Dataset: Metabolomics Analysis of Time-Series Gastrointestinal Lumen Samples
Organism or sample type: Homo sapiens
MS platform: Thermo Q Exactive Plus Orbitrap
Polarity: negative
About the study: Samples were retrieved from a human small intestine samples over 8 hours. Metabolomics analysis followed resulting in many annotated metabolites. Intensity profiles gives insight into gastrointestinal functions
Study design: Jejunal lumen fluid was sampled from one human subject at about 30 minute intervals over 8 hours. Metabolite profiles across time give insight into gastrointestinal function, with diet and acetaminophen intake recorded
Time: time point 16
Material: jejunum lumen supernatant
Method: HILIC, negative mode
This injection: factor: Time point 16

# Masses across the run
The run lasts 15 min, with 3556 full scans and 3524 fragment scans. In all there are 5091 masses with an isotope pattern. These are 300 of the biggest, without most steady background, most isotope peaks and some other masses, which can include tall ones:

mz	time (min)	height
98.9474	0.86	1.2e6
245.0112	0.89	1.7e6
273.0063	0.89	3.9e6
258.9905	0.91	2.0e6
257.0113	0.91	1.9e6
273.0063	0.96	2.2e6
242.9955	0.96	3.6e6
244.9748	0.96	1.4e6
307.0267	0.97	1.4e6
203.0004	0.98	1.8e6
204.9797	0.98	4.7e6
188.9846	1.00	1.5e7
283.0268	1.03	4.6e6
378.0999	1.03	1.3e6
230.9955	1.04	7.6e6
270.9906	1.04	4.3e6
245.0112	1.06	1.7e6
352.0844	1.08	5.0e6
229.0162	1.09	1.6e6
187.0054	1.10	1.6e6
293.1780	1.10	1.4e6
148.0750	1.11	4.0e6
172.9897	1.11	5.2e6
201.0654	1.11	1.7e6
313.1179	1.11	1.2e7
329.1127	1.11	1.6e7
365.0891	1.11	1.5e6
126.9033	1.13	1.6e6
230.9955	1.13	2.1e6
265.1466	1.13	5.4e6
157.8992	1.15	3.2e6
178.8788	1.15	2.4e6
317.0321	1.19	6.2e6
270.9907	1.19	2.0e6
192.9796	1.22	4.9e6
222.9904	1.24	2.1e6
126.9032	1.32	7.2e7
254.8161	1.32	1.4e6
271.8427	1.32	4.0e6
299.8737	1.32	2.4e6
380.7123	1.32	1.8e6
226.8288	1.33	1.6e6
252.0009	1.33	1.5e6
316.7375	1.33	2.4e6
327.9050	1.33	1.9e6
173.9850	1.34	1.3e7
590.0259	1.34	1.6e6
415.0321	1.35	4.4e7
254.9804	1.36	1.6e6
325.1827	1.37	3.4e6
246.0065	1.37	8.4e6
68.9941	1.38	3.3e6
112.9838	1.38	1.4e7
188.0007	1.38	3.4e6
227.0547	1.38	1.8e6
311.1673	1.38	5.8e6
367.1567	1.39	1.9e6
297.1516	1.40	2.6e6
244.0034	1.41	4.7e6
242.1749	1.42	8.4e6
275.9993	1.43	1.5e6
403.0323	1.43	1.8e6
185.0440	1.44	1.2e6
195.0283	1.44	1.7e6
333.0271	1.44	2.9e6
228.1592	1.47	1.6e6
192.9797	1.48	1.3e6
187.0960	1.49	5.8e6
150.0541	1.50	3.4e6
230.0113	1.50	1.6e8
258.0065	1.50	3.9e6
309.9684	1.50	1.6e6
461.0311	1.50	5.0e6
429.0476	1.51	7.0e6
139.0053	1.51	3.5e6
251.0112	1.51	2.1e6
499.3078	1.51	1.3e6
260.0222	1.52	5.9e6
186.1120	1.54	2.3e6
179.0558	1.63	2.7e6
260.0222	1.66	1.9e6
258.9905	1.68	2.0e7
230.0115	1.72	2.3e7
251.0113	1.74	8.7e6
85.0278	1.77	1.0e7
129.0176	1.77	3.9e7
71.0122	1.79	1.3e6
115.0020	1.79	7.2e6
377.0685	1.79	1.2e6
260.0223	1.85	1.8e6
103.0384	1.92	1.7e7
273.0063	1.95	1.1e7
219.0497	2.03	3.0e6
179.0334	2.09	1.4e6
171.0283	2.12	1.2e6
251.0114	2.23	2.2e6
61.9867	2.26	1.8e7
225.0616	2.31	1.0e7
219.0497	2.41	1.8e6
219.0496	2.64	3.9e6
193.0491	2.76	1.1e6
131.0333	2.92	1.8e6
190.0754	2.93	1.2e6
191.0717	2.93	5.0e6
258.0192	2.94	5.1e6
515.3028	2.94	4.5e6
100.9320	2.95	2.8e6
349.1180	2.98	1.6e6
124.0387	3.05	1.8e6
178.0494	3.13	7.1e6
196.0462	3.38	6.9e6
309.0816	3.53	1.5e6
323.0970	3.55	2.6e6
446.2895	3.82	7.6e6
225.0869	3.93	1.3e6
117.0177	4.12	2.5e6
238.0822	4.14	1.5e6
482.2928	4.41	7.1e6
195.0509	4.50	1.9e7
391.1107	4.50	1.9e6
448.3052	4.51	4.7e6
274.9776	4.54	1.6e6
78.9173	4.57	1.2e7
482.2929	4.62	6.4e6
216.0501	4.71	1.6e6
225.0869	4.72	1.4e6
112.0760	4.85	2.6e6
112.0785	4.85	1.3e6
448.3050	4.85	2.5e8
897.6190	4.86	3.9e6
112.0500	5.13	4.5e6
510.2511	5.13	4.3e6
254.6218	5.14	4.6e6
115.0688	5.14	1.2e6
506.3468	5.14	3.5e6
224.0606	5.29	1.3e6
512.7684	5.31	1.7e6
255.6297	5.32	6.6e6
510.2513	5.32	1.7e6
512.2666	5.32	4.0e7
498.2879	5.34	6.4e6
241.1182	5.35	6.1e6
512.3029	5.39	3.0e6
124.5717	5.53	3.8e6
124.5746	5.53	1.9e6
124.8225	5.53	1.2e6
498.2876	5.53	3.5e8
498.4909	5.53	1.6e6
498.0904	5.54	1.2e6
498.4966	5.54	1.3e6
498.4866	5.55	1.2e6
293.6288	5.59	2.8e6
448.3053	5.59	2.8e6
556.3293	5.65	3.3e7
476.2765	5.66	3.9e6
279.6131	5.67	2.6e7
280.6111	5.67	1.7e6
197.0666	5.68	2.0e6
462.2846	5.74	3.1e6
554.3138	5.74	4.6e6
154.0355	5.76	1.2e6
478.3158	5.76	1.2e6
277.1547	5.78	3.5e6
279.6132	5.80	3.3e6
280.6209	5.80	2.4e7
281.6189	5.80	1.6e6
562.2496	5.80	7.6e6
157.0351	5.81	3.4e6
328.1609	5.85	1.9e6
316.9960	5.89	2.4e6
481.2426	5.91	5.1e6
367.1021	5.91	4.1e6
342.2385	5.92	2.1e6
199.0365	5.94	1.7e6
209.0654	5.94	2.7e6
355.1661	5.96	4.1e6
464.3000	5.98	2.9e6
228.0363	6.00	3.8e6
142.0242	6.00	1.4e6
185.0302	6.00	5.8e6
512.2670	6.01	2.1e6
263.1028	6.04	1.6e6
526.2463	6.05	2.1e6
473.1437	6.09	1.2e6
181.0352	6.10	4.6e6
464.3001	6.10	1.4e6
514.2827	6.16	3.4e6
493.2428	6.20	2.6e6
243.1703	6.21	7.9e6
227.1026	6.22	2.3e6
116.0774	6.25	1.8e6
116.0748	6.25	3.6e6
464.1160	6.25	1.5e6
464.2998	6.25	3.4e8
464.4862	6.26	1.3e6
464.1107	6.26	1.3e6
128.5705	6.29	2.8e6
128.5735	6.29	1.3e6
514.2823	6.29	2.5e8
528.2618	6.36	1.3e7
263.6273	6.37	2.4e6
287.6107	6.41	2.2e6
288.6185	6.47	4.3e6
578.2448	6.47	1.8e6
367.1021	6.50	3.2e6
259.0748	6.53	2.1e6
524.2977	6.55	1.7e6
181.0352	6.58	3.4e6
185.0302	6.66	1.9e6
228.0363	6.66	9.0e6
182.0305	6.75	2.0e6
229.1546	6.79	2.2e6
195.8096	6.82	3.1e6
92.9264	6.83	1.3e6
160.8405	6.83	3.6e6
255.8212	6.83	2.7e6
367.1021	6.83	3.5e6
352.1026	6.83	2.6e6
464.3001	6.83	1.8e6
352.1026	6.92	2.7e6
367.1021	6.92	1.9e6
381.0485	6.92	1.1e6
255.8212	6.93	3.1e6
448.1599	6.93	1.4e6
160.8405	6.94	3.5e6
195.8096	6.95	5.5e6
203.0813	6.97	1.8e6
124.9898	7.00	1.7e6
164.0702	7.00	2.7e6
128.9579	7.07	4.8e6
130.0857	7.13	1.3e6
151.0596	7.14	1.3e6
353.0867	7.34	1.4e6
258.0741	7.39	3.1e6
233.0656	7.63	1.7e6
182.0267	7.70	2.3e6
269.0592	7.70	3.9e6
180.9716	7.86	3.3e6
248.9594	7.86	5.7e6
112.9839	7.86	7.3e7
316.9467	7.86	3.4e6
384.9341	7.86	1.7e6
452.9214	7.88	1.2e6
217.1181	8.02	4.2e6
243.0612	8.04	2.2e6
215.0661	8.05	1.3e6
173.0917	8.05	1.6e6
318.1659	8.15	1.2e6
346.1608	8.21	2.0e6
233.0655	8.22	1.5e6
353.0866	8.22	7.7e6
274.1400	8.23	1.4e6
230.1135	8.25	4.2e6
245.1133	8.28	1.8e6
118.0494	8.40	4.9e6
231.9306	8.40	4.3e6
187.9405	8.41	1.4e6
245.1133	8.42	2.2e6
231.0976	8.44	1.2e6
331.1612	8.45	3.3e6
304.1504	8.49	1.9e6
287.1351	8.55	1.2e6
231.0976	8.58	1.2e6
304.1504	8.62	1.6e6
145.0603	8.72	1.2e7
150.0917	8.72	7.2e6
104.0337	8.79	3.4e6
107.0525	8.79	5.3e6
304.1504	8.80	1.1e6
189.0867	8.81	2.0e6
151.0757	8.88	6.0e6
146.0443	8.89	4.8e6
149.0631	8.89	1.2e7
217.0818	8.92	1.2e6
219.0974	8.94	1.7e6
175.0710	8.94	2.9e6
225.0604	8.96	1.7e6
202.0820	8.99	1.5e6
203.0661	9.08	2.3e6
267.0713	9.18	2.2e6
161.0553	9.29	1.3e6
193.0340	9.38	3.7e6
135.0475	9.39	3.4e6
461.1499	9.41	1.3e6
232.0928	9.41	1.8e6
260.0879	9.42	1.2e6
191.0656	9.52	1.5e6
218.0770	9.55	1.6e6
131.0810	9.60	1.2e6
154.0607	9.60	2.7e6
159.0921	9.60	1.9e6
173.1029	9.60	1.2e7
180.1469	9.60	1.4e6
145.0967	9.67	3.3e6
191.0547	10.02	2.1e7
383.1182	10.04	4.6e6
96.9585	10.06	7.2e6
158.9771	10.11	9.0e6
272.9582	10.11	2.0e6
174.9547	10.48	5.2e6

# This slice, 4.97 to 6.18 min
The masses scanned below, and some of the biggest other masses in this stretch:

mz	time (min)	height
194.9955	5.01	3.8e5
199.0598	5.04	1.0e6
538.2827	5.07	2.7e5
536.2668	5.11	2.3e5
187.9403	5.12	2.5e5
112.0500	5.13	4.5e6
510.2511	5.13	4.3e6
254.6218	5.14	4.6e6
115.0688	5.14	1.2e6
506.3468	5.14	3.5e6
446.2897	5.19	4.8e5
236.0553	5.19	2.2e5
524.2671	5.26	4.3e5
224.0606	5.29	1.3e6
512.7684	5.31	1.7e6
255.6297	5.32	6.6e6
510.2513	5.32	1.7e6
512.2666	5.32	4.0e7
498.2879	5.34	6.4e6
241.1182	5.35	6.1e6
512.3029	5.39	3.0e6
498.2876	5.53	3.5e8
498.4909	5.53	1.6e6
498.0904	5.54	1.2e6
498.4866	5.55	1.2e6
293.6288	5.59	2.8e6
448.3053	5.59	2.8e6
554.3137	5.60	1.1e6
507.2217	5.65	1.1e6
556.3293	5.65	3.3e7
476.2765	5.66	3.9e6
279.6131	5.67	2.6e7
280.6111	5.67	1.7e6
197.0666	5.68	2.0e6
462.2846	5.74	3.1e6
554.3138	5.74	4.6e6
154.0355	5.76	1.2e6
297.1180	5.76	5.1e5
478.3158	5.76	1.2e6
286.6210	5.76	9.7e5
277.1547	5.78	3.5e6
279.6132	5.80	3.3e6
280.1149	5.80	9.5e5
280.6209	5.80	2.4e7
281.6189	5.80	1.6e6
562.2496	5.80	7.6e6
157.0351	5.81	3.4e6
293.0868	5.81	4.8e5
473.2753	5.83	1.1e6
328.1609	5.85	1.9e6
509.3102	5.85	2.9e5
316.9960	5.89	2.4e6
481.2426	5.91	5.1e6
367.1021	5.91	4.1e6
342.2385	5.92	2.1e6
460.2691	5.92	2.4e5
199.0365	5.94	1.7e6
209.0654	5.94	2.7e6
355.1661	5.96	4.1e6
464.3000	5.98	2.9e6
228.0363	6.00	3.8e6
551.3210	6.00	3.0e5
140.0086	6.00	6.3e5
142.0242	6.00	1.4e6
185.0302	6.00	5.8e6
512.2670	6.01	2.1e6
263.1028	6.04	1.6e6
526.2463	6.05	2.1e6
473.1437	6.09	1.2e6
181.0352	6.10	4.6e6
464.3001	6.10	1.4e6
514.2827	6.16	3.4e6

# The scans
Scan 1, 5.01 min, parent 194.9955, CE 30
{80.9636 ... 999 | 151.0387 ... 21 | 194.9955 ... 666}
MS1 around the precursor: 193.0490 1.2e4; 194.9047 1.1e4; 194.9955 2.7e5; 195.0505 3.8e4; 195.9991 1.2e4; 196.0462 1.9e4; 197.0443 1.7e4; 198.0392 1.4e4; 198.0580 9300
Tentative composition C5H7O6S-.
Peaks:
80.9636 = HO3S-
194.9955 = C5H7O6S- precursor

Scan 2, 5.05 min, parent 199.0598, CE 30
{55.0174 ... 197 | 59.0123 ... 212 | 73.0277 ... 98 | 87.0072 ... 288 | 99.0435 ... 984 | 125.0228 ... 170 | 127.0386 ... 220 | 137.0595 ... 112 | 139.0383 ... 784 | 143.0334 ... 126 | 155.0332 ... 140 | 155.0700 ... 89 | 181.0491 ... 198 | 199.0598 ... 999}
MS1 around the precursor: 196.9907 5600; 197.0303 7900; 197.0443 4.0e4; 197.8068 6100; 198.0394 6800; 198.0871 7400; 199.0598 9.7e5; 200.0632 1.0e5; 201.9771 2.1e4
Tentative composition C9H11O5-. The call may need more than this one scan.
Peaks:
55.0174 = C3H3O-
59.0123 = C2H3O2-
73.0277 = C3H5O2-
87.0072 = C3H3O3-
99.0435 = C5H7O2-
125.0228 = C6H5O3-
127.0386 = C6H7O3-
137.0595 = C8H9O2-
139.0383 = C7H7O3-
143.0334 = C6H7O4-
155.0332 = C7H7O4-
155.0700 = C8H11O3-
181.0491 = C9H9O4-
199.0598 = C9H11O5- precursor

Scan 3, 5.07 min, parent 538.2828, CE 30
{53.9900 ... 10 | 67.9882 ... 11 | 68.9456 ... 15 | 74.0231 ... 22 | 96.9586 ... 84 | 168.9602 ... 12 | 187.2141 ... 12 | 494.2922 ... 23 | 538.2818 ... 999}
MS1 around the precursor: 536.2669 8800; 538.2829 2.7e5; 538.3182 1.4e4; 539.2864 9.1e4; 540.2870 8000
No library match. No confident formula. Neutral losses: CO2 to 494.2922. Fragments with one fitting formula: 74.0231 C2H4NO2-. Commonly read as 74.0231 (glycinate), though other structures fit.

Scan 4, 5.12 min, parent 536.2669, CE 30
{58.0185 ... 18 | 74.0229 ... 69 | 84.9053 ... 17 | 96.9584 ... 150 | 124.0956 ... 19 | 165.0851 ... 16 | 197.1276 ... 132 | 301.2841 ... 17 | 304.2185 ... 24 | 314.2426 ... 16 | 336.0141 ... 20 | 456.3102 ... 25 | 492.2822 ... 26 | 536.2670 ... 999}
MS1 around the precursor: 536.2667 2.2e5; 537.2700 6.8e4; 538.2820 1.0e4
Tentative composition C28H42NO7S-. This scan alone may not settle the call.
Peaks:
74.0229 = C2H4NO2-
96.9584 = HO4S-
456.3102 = C28H42NO4-
536.2670 = C28H42NO7S- precursor
Structure candidates for C28H43NO7S [M-H]-, most likely first:
CC(C(=O)O)N1CC=C(CCC2C(=COS(=O)(=O)O)CCC3C2(C)CCC2C(C)(C)CCCC23C)C1=O: 0.10
other: 0.90

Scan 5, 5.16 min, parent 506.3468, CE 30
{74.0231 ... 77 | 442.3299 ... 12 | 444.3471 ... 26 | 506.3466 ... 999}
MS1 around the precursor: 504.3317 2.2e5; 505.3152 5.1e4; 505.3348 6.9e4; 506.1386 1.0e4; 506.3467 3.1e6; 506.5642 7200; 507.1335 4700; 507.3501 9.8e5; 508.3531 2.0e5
Ion C29H48NO6-, likely [M-H]- of C29H49NO6; structure open.
Peaks:
74.0231 = C2H4NO2-
442.3299 = C28H44NO3-
506.3466 = C29H48NO6- precursor

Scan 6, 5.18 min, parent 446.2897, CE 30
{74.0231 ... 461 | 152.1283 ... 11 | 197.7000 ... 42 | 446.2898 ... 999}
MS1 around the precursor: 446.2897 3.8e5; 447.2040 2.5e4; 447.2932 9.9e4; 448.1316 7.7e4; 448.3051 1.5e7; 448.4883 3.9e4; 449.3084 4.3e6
Ion C26H40NO5-, likely [M-H]- of C26H41NO5; structure open. This scan alone may not settle the call.
Peaks:
74.0231 = C2H4NO2-
446.2898 = C26H40NO5- precursor
Structure candidates for C26H41NO5 [M-H]-, most likely first:
CC(CCC(=O)NCC(=O)O)C1CCC2C3C(O)CC4CC(=O)CCC4(C)C3CCC12C (in silico): 0.08
7-oxo-glycolithocholate, CC(CCC(=O)NCC(=O)O)C1CCC2C3C(=O)CC4CC(O)CCC4(C)C3CCC12C: 0.07
other: 0.85

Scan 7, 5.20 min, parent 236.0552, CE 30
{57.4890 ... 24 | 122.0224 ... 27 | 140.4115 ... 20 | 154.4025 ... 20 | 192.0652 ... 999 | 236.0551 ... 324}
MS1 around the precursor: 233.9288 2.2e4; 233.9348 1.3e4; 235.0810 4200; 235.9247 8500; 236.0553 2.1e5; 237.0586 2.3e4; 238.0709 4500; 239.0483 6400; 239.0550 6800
Ion C11H10NO5-, likely [M-H]- of C11H11NO5; structure open.
Peaks:
192.0652 = C10H10NO3-
236.0551 = C11H10NO5- precursor

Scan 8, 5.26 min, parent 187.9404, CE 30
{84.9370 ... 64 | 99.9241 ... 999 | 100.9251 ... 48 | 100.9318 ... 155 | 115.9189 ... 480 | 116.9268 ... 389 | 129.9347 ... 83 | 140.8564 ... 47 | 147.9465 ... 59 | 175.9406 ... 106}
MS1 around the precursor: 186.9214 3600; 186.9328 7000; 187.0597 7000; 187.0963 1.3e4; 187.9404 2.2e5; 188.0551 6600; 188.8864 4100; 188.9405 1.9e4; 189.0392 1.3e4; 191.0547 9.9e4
Likely inorganic or metal-containing ion.

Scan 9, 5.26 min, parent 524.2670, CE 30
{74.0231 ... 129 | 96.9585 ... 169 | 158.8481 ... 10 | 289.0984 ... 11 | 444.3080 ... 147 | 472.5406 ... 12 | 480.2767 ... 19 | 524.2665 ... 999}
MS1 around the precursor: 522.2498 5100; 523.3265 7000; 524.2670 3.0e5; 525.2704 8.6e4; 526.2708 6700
Tentative composition C27H42NO7S-.
Peaks:
74.0231 = C2H4NO2-
96.9585 = HO4S-
444.3080 = C27H42NO4-
480.2767 = C26H42NO5S-
524.2665 = C27H42NO7S- precursor

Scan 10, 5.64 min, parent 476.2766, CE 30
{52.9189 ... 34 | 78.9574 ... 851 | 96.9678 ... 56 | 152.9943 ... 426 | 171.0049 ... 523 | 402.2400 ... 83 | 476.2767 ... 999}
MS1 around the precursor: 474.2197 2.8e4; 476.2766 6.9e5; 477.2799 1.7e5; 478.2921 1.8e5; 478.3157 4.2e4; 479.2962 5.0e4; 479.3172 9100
[M-H]- of C23H44NO7P; probably GP-NAE 18:2, CCCCCC=CCC=CCCCCCCCC(=O)NCCOP(=O)(O)OCC(O)CO or a near isomer.
Peaks:
78.9574 = O3P-
96.9678 = H2O4P-
152.9943 = C3H6O5P-
171.0049 = C3H8O6P-
402.2400 = C20H37NO5P-
476.2767 = C23H43NO7P- precursor

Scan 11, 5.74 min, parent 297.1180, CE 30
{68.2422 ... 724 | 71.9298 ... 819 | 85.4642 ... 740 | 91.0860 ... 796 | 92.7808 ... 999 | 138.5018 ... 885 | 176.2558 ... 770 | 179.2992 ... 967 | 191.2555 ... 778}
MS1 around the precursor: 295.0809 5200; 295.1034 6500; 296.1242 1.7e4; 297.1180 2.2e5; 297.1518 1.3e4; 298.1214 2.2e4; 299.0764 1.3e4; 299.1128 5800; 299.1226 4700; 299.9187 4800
Tentative composition C11H21O9-. This scan alone may not settle the call. Some main peaks are unassigned, so the spectrum may be mixed.

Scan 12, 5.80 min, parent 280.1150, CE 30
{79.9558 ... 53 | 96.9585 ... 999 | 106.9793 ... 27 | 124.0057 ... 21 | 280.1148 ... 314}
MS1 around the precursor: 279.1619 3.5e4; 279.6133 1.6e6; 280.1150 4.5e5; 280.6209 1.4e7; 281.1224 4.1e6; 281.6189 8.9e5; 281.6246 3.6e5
Likely inorganic or metal-containing ion.

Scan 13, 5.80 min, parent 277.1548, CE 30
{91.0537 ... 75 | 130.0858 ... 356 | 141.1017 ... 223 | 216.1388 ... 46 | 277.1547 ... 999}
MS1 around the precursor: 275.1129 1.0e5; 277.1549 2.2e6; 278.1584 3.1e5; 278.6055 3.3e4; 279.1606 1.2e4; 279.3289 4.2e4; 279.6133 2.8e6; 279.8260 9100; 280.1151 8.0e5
[M-H]- of C15H22N2O3; a weak lead is H-Phe-Leu-OH, CC(C)CC(NC(=O)C(N)Cc1ccccc1)C(=O)O or something close to it.
Peaks:
91.0537 = C7H7-
130.0858 = C6H12NO2-
141.1017 = C7H13N2O-
216.1388 = C14H18NO-
277.1547 = C15H21N2O3- precursor
Structure candidates for C15H22N2O3 [M-H]-, most likely first:
H-Phe-Leu-OH, CC(C)CC(NC(=O)C(N)Cc1ccccc1)C(=O)O: 0.18
Phenylalanylisoleucine, CCC(C)C(NC(=O)C(N)Cc1ccccc1)C(=O)O: 0.12
other: 0.70

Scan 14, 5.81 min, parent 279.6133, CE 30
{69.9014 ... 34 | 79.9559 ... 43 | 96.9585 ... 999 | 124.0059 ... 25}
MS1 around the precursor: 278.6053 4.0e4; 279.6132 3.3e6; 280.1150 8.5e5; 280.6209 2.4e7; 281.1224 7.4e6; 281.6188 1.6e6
Likely multiply charged ion. Another ion of the same compound would help confirm this.

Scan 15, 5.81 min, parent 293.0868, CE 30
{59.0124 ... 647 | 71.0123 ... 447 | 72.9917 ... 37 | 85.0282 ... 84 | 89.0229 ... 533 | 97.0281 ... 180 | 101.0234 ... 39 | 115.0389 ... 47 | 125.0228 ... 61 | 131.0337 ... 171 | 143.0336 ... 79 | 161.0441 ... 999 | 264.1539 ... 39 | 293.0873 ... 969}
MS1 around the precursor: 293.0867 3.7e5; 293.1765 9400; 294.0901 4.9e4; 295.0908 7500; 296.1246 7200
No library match. Formula candidates: C11H17O9- 0.88. Top candidate: [M-H]- of C11H18O9. Assuming C11H17O9-: fragment formulas: 161.0441 C6H9O5-, 143.0336 C6H7O4-, 131.0337 C5H7O4-, 125.0228 C6H5O3-, 115.0389 C5H7O3-, 97.0281 C5H5O2-, 89.0229 C3H5O3-, 85.0282 C4H5O2-, 71.0123 C3H3O2-, 59.0124 C2H3O2-. Neutral losses: C5H8O4 to 161.0441, C6H10O5 to 131.0337.

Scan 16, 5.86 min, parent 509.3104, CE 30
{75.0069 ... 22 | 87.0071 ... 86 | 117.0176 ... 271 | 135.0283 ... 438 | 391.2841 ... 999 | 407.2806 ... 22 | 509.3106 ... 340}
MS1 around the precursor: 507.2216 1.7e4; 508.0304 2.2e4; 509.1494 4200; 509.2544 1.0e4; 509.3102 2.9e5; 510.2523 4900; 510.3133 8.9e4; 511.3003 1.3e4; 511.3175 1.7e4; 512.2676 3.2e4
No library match. Formula candidates: C28H45O8- 0.76. Top candidate: [M-H]- of C28H46O8. Assuming C28H45O8-: fragment formulas: 391.2841 C24H39O4-, 135.0283 C4H7O5-, 117.0176 C4H5O4-, 87.0071 C3H3O3-.

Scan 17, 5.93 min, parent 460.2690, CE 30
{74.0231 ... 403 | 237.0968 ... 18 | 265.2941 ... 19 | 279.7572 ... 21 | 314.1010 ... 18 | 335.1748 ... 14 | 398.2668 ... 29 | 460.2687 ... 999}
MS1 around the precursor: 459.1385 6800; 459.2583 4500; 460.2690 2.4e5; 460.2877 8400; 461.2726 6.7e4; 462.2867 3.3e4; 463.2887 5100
Tentative composition C26H38NO6-. Likely class: Steroids and steroid derivatives.
Peaks:
74.0231 = C2H4NO2-
398.2668 = C25H36NO3-
460.2687 = C26H38NO6- precursor

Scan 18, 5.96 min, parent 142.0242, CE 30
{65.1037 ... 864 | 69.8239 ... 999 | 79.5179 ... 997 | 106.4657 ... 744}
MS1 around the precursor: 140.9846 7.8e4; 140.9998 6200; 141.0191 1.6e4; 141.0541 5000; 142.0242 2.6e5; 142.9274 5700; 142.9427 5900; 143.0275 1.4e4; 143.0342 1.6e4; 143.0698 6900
Tentative composition C4H4N3O3-. This scan alone may not settle the call. Some main peaks are unassigned, so the spectrum may be mixed.

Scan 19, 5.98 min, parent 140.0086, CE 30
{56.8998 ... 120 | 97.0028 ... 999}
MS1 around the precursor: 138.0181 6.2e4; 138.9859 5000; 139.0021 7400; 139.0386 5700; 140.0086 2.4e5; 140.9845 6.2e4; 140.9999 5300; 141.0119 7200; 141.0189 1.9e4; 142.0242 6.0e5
Ion C4H2N3O3-, likely [M-H]- of C4H3N3O3; structure open. This scan alone may not settle the call.
Peaks:
97.0028 = C3HN2O2-

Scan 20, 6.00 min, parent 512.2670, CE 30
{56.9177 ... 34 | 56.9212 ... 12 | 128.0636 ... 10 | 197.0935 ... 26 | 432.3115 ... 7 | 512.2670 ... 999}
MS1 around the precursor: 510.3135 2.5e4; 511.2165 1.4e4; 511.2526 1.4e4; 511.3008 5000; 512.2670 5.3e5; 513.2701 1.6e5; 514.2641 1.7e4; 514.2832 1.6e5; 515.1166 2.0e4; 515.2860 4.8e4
Tentative composition C26H42NO7S-. This scan alone may not settle the call.

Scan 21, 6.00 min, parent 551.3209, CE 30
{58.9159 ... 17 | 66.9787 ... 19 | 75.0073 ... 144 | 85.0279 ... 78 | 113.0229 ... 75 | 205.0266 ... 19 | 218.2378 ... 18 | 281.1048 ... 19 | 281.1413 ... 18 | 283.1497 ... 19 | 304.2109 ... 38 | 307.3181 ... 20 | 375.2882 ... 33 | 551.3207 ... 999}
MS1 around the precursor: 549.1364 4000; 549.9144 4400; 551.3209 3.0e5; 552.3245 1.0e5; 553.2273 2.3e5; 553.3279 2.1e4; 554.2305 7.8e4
[M-H]- of C30H48O9; a weak lead is lithocholoyl-3-O-(beta-glucuronate), CC(CCC(=O)O)C1CCC2C3CCC4CC(OC5OC(C(=O)O)C(O)C(O)C5O)CCC4(C)C3CCC12C or something close to it.
Peaks:
75.0073 = C2H3O3-
85.0279 = C4H5O2-
113.0229 = C5H5O3-
375.2882 = C24H39O3-
551.3207 = C30H47O9- precursor

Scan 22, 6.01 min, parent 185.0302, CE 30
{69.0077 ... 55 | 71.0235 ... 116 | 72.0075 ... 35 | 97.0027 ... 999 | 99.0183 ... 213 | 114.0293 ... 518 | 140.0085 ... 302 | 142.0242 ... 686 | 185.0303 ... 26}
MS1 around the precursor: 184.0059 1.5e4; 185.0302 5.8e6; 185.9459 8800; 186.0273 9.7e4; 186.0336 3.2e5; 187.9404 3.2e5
Tentative composition C5H5N4O4-.
Peaks:
69.0077 = C2HN2O-
71.0235 = C2H3N2O-
97.0027 = C3HN2O2-
99.0183 = C3H3N2O2-
114.0293 = C3H4N3O2-
140.0085 = C4H2N3O3-
142.0242 = C4H4N3O3-
185.0303 = C5H5N4O4- precursor

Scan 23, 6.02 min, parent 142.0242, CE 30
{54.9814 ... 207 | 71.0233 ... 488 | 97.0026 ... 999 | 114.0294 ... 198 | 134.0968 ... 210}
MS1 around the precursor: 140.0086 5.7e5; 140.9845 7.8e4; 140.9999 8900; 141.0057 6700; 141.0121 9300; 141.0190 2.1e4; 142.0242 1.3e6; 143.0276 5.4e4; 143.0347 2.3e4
Appears at about the same time as scan 22, whose fragments include this mass, so it may be a piece broken off in the ion source. Going by this scan only: Tentative composition C4H4N3O3-. This scan alone may not settle the call.
Peaks:
71.0233 = C2H3N2O-
97.0026 = C3HN2O2-
114.0294 = C3H4N3O2-

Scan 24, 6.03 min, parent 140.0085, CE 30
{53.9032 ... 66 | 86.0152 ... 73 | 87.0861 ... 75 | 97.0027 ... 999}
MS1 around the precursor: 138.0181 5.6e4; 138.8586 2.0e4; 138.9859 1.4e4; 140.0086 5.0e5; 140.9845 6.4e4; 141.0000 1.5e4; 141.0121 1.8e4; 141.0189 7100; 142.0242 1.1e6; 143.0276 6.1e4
Appears at about the same time as scan 22, which has this ion among its fragments, so it may be a piece formed before the scan. From this scan alone: Ion C4H2N3O3-, likely [M-H]- of C4H3N3O3; structure open. This scan alone may not settle the call.
Peaks:
97.0027 = C3HN2O2-

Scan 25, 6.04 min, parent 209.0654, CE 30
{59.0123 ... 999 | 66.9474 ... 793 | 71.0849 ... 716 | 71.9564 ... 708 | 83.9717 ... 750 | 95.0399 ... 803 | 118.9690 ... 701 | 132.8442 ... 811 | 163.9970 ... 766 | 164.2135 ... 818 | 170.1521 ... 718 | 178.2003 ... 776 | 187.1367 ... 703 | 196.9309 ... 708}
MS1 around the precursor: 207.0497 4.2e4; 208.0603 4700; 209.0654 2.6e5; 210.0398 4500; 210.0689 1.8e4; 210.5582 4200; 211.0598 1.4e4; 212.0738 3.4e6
Tentative composition C7H13O7-. Some main peaks are unassigned, so the spectrum may be mixed.

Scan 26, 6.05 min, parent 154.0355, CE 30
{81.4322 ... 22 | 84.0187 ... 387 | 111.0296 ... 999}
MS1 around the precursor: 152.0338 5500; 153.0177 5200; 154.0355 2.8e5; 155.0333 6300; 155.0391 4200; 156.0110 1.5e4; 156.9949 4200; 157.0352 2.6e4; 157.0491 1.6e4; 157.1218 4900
Ion C4H4N5O2-, likely [M-H]- of C4H5N5O2; structure open. This scan alone may not settle the call.

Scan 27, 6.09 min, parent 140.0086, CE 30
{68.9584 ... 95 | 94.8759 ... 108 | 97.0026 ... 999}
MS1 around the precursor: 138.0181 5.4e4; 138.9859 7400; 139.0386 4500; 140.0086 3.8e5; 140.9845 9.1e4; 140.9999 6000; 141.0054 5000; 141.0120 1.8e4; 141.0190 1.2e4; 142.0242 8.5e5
Elutes with scan 22, which has this ion among its fragments, so it may be a piece formed before the scan. From this scan alone: Ion C4H2N3O3-, likely [M-H]- of C4H3N3O3; structure open. This scan alone may not settle the call.
Peaks:
97.0026 = C3HN2O2-

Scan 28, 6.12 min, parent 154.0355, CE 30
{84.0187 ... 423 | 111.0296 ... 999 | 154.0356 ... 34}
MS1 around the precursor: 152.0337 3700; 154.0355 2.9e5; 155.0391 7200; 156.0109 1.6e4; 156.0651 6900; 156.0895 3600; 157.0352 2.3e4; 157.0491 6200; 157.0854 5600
Ion C4H4N5O2-, likely [M-H]- of C4H5N5O2; structure open. This scan alone may not settle the call.

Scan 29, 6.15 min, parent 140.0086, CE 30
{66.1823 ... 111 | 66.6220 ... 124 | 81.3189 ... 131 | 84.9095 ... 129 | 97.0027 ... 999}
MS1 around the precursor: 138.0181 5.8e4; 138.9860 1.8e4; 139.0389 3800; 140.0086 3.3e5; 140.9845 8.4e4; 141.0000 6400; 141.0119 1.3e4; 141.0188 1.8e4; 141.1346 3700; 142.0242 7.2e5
Appears at about the same time as scan 22, whose fragments include this mass, so it may be a piece formed before the scan. From this scan alone: Ion C4H2N3O3-, likely [M-H]- of C4H3N3O3; structure open. This scan alone may not settle the call.
Peaks:
97.0027 = C3HN2O2-

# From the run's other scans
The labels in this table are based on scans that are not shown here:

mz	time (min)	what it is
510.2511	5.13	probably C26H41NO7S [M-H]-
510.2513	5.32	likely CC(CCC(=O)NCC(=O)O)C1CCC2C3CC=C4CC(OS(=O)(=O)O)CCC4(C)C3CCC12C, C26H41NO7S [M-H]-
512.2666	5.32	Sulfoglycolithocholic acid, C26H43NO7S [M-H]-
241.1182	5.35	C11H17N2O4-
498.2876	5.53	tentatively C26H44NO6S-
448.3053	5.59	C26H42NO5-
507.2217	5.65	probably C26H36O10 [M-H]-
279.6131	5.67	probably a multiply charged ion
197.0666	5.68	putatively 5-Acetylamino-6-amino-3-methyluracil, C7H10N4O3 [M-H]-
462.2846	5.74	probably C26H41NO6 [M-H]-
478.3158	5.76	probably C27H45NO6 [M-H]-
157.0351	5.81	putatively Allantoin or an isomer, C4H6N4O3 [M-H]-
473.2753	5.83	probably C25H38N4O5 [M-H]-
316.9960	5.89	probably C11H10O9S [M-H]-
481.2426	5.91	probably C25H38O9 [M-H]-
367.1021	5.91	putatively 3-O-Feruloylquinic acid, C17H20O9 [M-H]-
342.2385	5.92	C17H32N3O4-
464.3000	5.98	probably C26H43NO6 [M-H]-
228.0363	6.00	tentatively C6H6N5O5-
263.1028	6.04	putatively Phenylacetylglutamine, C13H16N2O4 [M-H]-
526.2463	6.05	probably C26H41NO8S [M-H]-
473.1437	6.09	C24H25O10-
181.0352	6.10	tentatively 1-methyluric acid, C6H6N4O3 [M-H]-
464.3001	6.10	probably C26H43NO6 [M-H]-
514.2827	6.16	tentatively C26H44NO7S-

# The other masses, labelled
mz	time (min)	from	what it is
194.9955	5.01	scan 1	tentatively C5H7O6S-
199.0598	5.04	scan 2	tentatively C9H11O5-
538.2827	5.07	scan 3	unassigned
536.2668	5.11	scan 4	tentatively C28H42NO7S-
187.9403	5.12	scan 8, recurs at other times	probably an inorganic or metal-containing ion (perhaps background, or a peak's tail)
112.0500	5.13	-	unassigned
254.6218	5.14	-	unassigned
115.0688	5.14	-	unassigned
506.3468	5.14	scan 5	probably C29H49NO6 [M-H]-
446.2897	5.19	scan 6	probably C26H41NO5 [M-H]-
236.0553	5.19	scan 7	probably C11H11NO5 [M-H]-
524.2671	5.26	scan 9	tentatively C27H42NO7S-
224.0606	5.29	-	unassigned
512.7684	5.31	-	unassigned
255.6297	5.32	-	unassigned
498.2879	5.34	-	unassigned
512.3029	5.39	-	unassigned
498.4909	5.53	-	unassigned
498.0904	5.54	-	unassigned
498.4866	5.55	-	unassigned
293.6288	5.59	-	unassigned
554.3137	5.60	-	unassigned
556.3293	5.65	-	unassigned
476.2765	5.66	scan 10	likely GP-NAE 18:2 or an isomer, C23H44NO7P [M-H]-
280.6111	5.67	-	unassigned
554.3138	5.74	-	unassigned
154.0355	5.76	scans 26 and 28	probably C4H5N5O2 [M-H]-
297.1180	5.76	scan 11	tentatively C11H21O9- (the spectrum may be mixed)
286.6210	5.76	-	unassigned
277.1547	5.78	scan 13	tentatively H-Phe-Leu-OH or an isomer, C15H22N2O3 [M-H]-
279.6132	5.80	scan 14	probably a multiply charged ion
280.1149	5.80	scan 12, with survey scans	probably an isotope peak of 279.6132
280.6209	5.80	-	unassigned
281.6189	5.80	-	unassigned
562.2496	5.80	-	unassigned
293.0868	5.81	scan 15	unassigned
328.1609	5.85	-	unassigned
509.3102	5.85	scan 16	unassigned
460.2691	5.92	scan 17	tentatively C26H38NO6-
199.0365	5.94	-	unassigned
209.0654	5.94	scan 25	tentatively C7H13O7- (the spectrum may be mixed)
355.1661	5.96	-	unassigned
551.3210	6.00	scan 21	tentatively lithocholoyl-3-O-(beta-glucuronate) or an isomer, C30H48O9 [M-H]-
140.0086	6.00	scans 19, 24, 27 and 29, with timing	C4H2N3O3-, probably an in-source fragment of the molecule that gives 185.0302 (tentatively C5H5N4O4-)
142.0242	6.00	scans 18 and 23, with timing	C4H4N3O3-, probably an in-source fragment of the molecule that gives 185.0302 (tentatively C5H5N4O4-)
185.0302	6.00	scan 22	tentatively C5H5N4O4-
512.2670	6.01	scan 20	tentatively C26H42NO7S-